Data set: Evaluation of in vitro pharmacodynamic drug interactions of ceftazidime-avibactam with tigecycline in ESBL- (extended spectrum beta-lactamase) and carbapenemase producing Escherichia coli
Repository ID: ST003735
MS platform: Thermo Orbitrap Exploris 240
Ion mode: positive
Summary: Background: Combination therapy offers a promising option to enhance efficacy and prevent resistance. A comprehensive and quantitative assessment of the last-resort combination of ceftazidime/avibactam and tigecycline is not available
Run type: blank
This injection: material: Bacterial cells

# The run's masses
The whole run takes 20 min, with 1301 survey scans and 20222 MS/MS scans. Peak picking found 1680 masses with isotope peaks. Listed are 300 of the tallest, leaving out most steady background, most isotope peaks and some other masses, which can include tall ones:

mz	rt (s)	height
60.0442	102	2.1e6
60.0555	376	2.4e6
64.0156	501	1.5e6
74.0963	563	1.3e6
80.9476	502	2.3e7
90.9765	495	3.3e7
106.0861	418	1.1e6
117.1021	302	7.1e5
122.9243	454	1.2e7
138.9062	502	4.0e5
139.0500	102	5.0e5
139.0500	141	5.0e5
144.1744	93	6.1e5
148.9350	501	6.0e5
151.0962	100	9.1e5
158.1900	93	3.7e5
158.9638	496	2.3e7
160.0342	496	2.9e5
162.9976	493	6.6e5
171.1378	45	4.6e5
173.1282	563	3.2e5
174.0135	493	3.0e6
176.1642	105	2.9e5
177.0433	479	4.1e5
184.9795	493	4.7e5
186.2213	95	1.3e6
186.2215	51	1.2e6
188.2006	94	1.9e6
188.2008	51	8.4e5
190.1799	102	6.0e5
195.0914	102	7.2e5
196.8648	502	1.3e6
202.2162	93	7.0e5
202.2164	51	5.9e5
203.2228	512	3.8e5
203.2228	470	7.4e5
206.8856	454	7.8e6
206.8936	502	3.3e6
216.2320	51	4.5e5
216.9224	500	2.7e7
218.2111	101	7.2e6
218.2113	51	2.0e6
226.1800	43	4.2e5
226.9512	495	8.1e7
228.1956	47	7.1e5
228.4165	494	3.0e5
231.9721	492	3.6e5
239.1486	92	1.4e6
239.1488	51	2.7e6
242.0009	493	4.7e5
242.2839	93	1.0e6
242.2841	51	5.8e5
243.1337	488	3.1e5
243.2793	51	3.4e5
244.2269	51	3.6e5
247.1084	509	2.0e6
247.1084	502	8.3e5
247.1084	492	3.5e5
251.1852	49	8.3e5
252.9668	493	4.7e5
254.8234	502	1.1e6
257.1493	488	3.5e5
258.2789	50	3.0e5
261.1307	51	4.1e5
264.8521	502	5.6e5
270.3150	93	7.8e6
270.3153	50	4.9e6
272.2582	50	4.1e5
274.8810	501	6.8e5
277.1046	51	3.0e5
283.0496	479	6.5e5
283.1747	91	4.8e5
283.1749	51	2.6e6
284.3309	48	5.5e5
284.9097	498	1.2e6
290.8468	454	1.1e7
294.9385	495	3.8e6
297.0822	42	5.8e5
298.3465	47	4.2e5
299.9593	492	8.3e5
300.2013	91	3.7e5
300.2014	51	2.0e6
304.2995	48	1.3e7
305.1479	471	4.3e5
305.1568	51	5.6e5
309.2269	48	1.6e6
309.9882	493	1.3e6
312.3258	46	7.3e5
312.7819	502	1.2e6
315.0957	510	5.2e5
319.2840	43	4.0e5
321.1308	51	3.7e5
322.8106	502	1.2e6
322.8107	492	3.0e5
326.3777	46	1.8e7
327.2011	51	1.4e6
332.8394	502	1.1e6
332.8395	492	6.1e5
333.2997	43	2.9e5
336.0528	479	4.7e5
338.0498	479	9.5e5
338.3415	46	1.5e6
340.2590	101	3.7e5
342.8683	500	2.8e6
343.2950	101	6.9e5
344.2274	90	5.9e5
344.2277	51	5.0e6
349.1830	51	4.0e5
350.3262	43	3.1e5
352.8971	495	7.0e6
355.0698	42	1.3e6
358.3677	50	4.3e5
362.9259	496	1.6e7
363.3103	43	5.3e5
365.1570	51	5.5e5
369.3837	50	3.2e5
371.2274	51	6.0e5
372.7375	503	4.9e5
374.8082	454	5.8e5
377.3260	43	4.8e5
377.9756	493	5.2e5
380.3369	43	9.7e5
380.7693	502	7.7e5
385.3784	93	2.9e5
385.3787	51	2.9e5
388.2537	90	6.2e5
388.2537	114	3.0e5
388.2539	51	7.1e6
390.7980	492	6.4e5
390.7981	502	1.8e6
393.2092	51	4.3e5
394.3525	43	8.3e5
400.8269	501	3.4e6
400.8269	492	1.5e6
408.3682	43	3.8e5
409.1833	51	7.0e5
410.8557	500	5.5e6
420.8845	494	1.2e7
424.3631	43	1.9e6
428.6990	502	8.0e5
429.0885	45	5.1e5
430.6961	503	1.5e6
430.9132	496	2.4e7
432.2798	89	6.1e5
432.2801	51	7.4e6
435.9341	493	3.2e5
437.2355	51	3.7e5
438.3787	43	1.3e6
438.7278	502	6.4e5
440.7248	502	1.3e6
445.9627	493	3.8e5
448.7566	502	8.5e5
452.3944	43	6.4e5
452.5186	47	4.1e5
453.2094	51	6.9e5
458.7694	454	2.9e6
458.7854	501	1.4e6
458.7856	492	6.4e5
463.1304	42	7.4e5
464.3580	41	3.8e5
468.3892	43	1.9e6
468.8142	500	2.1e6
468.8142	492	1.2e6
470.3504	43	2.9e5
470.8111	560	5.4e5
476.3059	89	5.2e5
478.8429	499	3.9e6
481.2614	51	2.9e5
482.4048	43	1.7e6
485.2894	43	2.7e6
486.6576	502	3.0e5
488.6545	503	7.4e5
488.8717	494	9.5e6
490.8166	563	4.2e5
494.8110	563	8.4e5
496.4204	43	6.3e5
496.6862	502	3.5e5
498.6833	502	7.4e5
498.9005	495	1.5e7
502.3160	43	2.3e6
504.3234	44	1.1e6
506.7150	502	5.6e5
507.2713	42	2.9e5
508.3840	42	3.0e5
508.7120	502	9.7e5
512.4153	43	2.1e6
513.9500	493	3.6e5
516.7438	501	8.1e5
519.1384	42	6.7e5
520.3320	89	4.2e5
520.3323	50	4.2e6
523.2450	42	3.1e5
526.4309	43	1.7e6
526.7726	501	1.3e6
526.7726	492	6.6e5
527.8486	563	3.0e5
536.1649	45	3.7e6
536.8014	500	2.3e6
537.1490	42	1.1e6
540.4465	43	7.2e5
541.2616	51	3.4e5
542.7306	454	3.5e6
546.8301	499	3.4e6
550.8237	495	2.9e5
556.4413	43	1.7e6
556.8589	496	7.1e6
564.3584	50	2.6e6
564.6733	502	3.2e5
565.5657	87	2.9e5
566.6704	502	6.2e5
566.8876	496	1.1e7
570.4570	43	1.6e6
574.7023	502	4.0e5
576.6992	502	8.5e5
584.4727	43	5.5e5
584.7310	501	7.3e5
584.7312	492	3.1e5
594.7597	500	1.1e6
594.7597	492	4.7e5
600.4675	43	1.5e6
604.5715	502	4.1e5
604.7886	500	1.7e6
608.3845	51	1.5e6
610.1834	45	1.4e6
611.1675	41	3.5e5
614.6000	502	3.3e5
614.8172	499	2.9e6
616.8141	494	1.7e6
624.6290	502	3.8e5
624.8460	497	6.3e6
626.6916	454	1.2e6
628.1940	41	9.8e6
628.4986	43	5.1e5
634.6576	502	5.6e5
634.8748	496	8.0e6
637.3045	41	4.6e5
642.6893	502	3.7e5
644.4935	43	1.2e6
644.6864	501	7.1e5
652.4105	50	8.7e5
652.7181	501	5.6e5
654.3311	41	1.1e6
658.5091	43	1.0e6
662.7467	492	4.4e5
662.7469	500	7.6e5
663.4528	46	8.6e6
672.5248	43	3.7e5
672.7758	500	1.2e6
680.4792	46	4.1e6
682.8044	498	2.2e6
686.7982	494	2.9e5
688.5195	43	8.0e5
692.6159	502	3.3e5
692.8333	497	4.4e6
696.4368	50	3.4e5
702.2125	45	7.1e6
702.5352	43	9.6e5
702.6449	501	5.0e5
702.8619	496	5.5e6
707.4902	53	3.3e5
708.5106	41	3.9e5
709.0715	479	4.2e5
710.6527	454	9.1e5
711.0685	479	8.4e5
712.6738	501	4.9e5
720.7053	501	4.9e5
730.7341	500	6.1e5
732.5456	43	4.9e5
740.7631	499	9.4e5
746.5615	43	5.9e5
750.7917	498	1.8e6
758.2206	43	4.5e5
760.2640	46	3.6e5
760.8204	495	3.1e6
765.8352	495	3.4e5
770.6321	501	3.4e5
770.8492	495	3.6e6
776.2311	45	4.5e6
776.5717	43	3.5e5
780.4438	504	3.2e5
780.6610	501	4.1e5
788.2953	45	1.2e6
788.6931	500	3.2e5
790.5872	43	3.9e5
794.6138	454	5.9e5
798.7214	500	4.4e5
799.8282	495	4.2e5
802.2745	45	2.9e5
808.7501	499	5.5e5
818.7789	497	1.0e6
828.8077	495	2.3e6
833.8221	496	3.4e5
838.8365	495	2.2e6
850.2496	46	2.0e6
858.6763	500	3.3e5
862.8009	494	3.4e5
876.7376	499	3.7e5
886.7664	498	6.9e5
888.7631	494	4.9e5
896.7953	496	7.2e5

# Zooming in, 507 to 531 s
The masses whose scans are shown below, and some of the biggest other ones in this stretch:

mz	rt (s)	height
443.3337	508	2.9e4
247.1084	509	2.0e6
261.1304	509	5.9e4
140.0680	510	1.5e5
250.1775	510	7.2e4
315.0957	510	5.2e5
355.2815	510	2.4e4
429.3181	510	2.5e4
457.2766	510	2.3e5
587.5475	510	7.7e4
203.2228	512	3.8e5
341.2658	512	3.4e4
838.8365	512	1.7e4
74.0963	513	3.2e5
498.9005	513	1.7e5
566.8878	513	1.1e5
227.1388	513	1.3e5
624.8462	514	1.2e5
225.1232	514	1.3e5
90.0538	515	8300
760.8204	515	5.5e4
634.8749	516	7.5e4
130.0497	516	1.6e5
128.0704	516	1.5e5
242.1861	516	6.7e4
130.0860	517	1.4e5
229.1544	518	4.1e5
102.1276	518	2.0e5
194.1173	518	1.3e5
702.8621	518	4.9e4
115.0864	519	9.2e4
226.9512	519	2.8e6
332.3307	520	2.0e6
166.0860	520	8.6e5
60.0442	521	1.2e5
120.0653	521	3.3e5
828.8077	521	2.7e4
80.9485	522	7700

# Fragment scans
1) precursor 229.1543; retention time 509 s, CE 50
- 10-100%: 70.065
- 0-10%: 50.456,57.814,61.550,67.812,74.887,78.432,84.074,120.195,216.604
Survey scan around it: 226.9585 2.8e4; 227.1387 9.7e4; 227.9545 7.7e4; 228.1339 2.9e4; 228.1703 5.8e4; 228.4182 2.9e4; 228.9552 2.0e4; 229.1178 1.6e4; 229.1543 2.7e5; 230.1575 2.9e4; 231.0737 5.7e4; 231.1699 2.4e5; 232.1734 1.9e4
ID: The ion is C11H21N2O3+.

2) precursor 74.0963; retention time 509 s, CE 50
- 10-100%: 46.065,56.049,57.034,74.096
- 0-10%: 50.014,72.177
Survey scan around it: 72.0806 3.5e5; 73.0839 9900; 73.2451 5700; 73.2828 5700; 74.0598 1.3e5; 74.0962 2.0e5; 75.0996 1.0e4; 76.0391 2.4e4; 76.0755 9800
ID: Precursor loses C2H4 to 46.065. The ion is C4H12N+. This scan alone may not settle the call.

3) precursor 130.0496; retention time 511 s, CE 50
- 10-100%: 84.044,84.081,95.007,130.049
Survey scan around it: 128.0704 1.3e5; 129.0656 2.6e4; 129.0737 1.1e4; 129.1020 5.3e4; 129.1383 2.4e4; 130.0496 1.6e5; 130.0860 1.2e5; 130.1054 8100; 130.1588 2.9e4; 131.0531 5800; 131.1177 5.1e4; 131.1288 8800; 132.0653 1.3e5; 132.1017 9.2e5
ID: Precursor loses CH2O2 to 84.044. C5H8NO3+; most likely C5H7NO3 as [M+H]+. No structure assigned.

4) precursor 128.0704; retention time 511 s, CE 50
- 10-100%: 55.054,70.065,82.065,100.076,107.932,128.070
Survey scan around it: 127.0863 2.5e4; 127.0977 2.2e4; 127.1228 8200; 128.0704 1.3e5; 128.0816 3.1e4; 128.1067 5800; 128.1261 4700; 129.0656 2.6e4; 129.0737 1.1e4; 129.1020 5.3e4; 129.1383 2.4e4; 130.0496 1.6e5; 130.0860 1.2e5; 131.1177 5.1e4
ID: Precursor loses CO to 100.076, CH2O2 to 82.065. C6H10NO2+; most likely C6H9NO2 as [M+H]+. No structure assigned.

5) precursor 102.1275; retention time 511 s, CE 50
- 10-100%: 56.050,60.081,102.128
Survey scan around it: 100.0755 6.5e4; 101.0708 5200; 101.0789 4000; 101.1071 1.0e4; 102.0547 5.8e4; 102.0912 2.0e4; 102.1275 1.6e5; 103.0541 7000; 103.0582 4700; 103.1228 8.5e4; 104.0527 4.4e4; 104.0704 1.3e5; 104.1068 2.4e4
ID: Precursor loses C3H6 to 60.081. The ion is C6H16N+. This scan alone may not settle the call.

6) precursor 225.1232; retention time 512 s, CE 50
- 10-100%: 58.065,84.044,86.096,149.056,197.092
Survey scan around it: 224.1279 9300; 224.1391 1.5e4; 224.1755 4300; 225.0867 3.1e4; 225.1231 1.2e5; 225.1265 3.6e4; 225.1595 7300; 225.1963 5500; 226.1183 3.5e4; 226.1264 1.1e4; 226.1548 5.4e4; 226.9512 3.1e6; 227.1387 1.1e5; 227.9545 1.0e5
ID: Precursor loses C2H4 to 197.092. Ion formula probably C11H17N2O3+.

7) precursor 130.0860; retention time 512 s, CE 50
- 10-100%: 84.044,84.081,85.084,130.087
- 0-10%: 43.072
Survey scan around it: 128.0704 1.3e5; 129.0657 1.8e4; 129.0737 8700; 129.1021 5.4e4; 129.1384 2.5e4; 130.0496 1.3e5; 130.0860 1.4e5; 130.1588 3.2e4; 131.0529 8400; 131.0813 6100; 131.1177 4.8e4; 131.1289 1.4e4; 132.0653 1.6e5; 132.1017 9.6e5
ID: Precursor loses CH2O2 to 84.081, C2H6O to 84.044. [M+H]+ of C6H11NO2; best candidate, uncertain: Pipecolic acid, O=C(O)C1CCCCN1. The spectrum may be mixed.
Ranked candidates for C6H11NO2 [M+H]+: 70% Pipecolic acid, O=C(O)C1CCCCN1; 30% other

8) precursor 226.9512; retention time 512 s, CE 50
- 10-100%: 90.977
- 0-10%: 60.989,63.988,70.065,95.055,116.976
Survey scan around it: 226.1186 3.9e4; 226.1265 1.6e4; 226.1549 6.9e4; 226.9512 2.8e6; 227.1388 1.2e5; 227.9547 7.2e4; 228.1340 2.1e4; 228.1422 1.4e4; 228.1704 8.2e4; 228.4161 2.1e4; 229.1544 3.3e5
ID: Reads as salt cluster ion.

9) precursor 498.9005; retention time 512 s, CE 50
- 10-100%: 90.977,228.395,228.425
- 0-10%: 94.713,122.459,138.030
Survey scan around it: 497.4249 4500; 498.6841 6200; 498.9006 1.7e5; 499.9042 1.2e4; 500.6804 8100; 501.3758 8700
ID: Reads as salt cluster ion. This scan alone may not settle the call.

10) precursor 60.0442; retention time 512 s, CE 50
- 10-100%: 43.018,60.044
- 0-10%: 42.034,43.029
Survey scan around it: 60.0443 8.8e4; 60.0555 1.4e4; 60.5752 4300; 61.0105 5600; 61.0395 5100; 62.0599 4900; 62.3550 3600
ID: Precursor loses NH3 to 43.018. The ion is C2H6NO+.

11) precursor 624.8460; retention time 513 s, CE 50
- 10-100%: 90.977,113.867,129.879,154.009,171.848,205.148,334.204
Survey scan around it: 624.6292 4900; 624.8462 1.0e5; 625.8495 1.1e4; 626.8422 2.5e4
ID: Reads as inorganic or metal-containing ion. This scan alone may not settle the call.

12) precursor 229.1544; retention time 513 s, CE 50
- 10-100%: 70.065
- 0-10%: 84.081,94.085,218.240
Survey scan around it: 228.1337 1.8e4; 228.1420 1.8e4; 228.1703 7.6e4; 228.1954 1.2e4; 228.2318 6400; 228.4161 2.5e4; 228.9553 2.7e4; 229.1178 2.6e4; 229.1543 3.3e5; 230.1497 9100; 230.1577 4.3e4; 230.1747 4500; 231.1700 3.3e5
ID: C11H21N2O3+; most likely C11H20N2O3 as [M+H]+. No structure assigned.

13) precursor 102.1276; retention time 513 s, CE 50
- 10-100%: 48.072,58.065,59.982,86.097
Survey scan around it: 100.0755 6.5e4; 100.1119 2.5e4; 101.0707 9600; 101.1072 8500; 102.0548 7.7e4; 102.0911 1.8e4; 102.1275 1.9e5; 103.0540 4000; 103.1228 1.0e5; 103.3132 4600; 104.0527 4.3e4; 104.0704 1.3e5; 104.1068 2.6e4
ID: C6H16N+; most likely C6H15N as [M+H]+. No structure assigned.
Ranked candidates for C6H15N [M+H]+: 26% 1,3-Dimethylbutylamine, CC(C)CC(C)N; 14% Triethylamine, CCN(CC)CC; 8% N,N-dimethylbutylamine, CCCCN(C)C; 52% other

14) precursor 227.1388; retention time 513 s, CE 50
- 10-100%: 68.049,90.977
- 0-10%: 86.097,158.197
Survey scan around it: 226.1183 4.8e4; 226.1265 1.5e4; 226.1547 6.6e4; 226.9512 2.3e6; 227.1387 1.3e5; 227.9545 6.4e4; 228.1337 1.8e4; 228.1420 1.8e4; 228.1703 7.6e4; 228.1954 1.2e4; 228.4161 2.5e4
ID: The ion is C11H19N2O3+. This scan alone may not settle the call. Much of the strong signal is not assigned to this ion. The spectrum may be mixed.

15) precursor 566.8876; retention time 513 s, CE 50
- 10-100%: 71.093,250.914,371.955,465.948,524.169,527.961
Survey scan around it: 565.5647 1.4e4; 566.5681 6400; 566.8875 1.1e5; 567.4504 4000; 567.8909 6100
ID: Reads as salt cluster ion.

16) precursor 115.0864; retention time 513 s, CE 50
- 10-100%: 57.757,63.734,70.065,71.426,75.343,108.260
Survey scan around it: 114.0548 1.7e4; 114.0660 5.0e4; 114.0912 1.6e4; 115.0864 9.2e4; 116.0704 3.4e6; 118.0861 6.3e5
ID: Precursor loses CH3NO to 70.065. C5H11N2O+; most likely C5H10N2O as [M+H]+. No structure assigned. This scan alone may not settle the call.
Ranked candidates for C5H10N2O [M+H]+: 29% prolinamide, NC(=O)C1CCCN1; 3% 3-aminopiperidin-2-one, NC1CCCNC1=O; 68% other

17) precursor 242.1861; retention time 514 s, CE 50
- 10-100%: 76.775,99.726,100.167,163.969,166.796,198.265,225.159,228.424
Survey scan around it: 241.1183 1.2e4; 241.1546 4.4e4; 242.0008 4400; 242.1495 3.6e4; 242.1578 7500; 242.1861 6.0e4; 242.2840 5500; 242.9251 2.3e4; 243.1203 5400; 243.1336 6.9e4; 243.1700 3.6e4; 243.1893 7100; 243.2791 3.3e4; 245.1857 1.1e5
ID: The ion is C12H24N3O2+. This scan alone may not settle the call. Much of the strong signal is not assigned to this ion.

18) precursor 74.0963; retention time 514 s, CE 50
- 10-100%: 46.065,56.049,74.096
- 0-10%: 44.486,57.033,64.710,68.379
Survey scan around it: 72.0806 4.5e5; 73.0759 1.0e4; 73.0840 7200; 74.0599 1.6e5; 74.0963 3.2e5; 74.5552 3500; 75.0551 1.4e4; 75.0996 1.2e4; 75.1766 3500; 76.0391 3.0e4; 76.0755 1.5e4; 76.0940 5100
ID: Precursor loses C2H4 to 46.065. The ion is C4H12N+.

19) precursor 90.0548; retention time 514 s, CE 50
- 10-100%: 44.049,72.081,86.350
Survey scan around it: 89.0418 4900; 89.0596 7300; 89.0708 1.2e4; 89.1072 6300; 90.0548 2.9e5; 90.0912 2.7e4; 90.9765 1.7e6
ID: Precursor loses CH2O2 to 44.049. [M+H]+ of C3H7NO2; best candidate, uncertain: Alanine, CC(N)C(=O)O.
Ranked candidates for C3H7NO2 [M+H]+: 51% Alanine, CC(N)C(=O)O; 13% Sarcosine, CNCC(=O)O; 36% other

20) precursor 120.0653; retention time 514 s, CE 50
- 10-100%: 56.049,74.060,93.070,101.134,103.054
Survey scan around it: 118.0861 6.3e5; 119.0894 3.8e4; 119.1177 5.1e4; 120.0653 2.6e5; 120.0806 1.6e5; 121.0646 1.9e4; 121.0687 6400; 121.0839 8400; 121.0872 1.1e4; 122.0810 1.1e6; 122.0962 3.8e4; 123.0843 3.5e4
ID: Precursor loses CH2O2 to 74.060, CH2O2 + H2O to 56.049. The ion is C4H10NO3+.

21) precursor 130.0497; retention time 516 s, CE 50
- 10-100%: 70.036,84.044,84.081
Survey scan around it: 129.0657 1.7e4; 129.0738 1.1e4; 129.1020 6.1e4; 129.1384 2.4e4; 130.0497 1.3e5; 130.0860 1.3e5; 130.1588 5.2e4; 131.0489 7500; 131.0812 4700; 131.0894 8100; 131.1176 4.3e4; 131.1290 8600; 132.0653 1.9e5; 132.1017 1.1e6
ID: Precursor loses CH2O2 to 84.044. C5H8NO3+; most likely C5H7NO3 as [M+H]+. No structure assigned. The spectrum may be mixed.

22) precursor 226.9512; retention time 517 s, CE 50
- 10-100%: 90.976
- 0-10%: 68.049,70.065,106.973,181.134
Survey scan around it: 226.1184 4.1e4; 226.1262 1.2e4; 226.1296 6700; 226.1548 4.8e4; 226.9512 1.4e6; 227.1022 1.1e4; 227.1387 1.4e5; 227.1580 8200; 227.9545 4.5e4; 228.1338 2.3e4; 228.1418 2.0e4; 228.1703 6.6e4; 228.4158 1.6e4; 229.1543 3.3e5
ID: Reads as salt cluster ion. This scan alone may not settle the call.

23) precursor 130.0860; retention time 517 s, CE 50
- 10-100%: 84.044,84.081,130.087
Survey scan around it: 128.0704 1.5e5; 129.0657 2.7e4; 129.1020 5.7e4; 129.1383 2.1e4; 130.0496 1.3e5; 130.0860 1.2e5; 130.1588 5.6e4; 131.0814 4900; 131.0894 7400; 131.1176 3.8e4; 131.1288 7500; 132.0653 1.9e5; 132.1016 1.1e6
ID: Precursor loses CH2O2 to 84.081, C2H6O to 84.044. [M+H]+ of C6H11NO2; best candidate, uncertain: Pipecolic acid, O=C(O)C1CCCCN1. The spectrum may be mixed.
Ranked candidates for C6H11NO2 [M+H]+: 70% Pipecolic acid, O=C(O)C1CCCCN1; 30% other

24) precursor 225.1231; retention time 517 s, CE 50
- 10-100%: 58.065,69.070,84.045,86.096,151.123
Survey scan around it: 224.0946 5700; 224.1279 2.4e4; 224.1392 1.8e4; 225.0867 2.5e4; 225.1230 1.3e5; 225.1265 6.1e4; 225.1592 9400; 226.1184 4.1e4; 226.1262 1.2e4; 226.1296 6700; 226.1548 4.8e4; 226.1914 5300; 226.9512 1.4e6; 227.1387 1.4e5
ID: The ion is C11H17N2O3+.

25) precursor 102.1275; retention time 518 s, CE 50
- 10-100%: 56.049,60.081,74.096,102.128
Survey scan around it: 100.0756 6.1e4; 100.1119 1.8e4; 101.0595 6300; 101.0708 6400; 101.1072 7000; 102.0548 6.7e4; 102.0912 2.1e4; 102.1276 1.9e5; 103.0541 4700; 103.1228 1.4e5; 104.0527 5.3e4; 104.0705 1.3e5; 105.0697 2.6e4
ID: Precursor loses C2H4 to 74.096, C3H6 to 60.081. The ion is C6H16N+.

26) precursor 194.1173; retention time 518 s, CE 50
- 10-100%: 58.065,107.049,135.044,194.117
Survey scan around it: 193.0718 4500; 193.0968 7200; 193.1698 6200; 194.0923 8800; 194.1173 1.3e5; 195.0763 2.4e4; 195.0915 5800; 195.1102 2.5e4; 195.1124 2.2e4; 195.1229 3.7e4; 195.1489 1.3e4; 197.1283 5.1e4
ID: Precursor loses C3H9N to 135.044. Tentatively (4-carboxyphenyl)methyl-trimethylazanium, C[N+](C)(C)Cc1ccc(C(=O)O)cc1 or a related isomer (C11H16NO2, [M]+).
Ranked candidates for C11H16NO2 [M]+: 35% (4-carboxyphenyl)methyl-trimethylazanium, C[N+](C)(C)Cc1ccc(C(=O)O)cc1; 6% (3-carboxyphenyl)methyl-trimethylazanium, C[N+](C)(C)Cc1cccc(C(=O)O)c1; 59% other

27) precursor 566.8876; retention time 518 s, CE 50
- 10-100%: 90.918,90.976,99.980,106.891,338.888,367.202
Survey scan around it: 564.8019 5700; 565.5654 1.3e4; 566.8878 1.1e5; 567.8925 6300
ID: Reads as salt cluster ion.

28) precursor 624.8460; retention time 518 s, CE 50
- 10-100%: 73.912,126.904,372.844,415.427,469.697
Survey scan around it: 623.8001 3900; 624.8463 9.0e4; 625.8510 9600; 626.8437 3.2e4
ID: Reads as inorganic or metal-containing ion.

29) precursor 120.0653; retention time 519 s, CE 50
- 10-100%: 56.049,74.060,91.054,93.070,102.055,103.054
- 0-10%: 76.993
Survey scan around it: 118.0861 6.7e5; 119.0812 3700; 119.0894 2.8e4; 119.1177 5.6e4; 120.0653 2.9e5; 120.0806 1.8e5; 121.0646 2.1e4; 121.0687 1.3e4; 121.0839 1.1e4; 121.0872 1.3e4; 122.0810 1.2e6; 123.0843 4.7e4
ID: Precursor loses H2O to 102.055, CH2O2 to 74.060, CH2O2 + H2O to 56.049. The ion is C4H10NO3+.

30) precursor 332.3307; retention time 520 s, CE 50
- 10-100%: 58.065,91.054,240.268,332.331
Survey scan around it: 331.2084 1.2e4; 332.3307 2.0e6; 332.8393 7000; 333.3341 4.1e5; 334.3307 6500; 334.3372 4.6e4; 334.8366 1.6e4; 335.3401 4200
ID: Benzyl-dimethyl-tetradecylammonium, CCCCCCCCCCCCCC[N+](C)(C)Cc1ccccc1 or a close isomer (C23H42N, [M]+).

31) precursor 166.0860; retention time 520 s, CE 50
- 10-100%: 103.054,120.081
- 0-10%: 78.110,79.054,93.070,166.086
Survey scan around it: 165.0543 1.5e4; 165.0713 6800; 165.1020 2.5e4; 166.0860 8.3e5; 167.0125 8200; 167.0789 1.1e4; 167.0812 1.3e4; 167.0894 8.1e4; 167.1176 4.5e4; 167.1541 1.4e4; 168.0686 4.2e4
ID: C9H11NO2, seen as [M+H]+; assigned to Phenylalanine, NC(Cc1ccccc1)C(=O)O. Likely class: Carboxylic acids and derivatives.
Ranked candidates for C9H11NO2 [M+H]+: 95% Phenylalanine, NC(Cc1ccccc1)C(=O)O; 5% other

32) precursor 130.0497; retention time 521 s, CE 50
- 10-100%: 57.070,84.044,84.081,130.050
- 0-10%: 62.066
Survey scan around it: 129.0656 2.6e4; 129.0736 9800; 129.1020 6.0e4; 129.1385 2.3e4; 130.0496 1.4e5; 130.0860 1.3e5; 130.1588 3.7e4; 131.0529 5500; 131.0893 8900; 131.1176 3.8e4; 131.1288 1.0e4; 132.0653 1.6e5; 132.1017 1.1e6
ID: Precursor loses CH2O2 to 84.044. C5H8NO3+; most likely C5H7NO3 as [M+H]+. No structure assigned. The spectrum may be mixed.

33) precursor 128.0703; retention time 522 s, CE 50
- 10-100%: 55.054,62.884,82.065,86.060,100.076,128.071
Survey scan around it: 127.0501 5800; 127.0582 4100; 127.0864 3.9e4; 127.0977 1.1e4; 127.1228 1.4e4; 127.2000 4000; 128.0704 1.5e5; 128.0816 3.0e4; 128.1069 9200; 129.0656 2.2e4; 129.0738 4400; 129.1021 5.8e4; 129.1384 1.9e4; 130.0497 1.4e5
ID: C6H10NO2+; most likely C6H9NO2 as [M+H]+. No structure assigned.

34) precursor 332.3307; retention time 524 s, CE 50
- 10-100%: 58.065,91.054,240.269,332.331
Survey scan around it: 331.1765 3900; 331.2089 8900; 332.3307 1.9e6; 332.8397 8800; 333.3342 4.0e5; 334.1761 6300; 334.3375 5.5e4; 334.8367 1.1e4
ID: The ion is C23H42N+. Likely class: Benzene and substituted derivatives.

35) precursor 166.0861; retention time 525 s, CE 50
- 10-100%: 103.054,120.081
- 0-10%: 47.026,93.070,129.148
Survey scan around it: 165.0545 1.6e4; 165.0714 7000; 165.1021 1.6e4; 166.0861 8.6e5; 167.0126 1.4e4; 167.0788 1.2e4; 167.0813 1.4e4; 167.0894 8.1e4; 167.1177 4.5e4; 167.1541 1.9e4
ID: C9H11NO2, seen as [M+H]+; assigned to Phenylalanine, NC(Cc1ccccc1)C(=O)O.
Ranked candidates for C9H11NO2 [M+H]+: 94% Phenylalanine, NC(Cc1ccccc1)C(=O)O; 6% other

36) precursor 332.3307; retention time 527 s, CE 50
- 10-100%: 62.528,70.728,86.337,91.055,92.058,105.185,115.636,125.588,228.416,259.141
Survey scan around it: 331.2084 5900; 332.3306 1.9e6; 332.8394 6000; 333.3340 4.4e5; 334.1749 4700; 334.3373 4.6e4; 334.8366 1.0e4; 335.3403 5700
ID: The ion is C23H42N+. This scan alone may not settle the call. Much of the strong signal is not assigned to this ion.

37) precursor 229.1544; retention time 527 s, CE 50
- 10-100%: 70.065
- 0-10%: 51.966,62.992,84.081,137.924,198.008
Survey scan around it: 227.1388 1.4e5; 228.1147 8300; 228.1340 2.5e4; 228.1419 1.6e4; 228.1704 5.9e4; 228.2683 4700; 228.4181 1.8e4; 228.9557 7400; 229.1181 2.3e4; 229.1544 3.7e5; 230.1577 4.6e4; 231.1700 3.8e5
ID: The ion is C11H21N2O3+.

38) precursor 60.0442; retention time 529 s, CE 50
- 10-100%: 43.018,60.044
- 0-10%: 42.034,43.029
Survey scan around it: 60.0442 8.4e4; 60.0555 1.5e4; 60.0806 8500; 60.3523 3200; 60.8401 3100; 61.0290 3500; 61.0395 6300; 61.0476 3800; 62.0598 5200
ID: Precursor loses NH3 to 43.018, H2O to 42.034. Tentatively Acetamide, CC(N)=O or a related isomer (C2H5NO, [M+H]+).
Ranked candidates for C2H5NO [M+H]+: 46% Acetamide, CC(N)=O; 54% other

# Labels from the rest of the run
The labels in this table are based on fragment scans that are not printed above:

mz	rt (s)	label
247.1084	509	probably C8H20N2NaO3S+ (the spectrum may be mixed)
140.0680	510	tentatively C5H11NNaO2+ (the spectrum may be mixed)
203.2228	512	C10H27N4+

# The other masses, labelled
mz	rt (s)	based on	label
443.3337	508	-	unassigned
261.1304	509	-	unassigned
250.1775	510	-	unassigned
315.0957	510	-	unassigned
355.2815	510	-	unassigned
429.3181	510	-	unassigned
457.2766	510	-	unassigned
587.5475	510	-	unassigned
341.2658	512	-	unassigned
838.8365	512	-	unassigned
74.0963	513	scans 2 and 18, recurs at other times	probably C4H12N+ (perhaps background, or a peak's tail)
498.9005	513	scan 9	probably a salt cluster ion
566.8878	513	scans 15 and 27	probably a salt cluster ion
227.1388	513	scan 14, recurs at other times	probably C11H19N2O3+ (the spectrum may be mixed) (perhaps background, or a peak's tail)
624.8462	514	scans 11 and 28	probably an inorganic or metal-containing ion
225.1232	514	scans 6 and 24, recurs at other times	tentatively C11H17N2O3+ (perhaps background, or a peak's tail)
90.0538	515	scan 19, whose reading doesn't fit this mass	unassigned
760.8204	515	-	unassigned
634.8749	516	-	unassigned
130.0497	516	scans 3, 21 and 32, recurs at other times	probably C5H7NO3 [M+H]+ (perhaps background, or a peak's tail)
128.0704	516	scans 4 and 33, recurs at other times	probably C6H9NO2 [M+H]+ (perhaps background, or a peak's tail)
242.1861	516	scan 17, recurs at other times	probably C12H24N3O2+ (the spectrum may be mixed) (perhaps background, or a peak's tail)
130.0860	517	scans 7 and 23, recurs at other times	tentatively Pipecolic acid, C6H11NO2 [M+H]+ (the spectrum may be mixed) (perhaps background, or a peak's tail)
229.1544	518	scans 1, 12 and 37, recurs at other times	probably C11H20N2O3 [M+H]+ (perhaps background, or a peak's tail)
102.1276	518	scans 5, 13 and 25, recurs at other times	probably C6H15N [M+H]+ (perhaps background, or a peak's tail)
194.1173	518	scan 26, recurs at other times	tentatively (4-carboxyphenyl)methyl-trimethylazanium or an isomer, C11H16NO2 [M]+, usually a lab contaminant (perhaps background, or a peak's tail)
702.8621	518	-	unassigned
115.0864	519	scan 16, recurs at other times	probably C5H10N2O [M+H]+ (perhaps background, or a peak's tail)
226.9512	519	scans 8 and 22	probably a salt cluster ion
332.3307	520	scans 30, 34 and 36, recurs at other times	Benzyl-dimethyl-tetradecylammonium or an isomer, C23H42N [M]+, usually a lab contaminant (perhaps background, or a peak's tail)
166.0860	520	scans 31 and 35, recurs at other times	Phenylalanine, C9H11NO2 [M+H]+ (perhaps background, or a peak's tail)
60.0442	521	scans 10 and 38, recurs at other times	tentatively Acetamide or an isomer, C2H5NO [M+H]+ (perhaps background, or a peak's tail)
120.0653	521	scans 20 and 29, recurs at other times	probably C4H10NO3+ (perhaps background, or a peak's tail)
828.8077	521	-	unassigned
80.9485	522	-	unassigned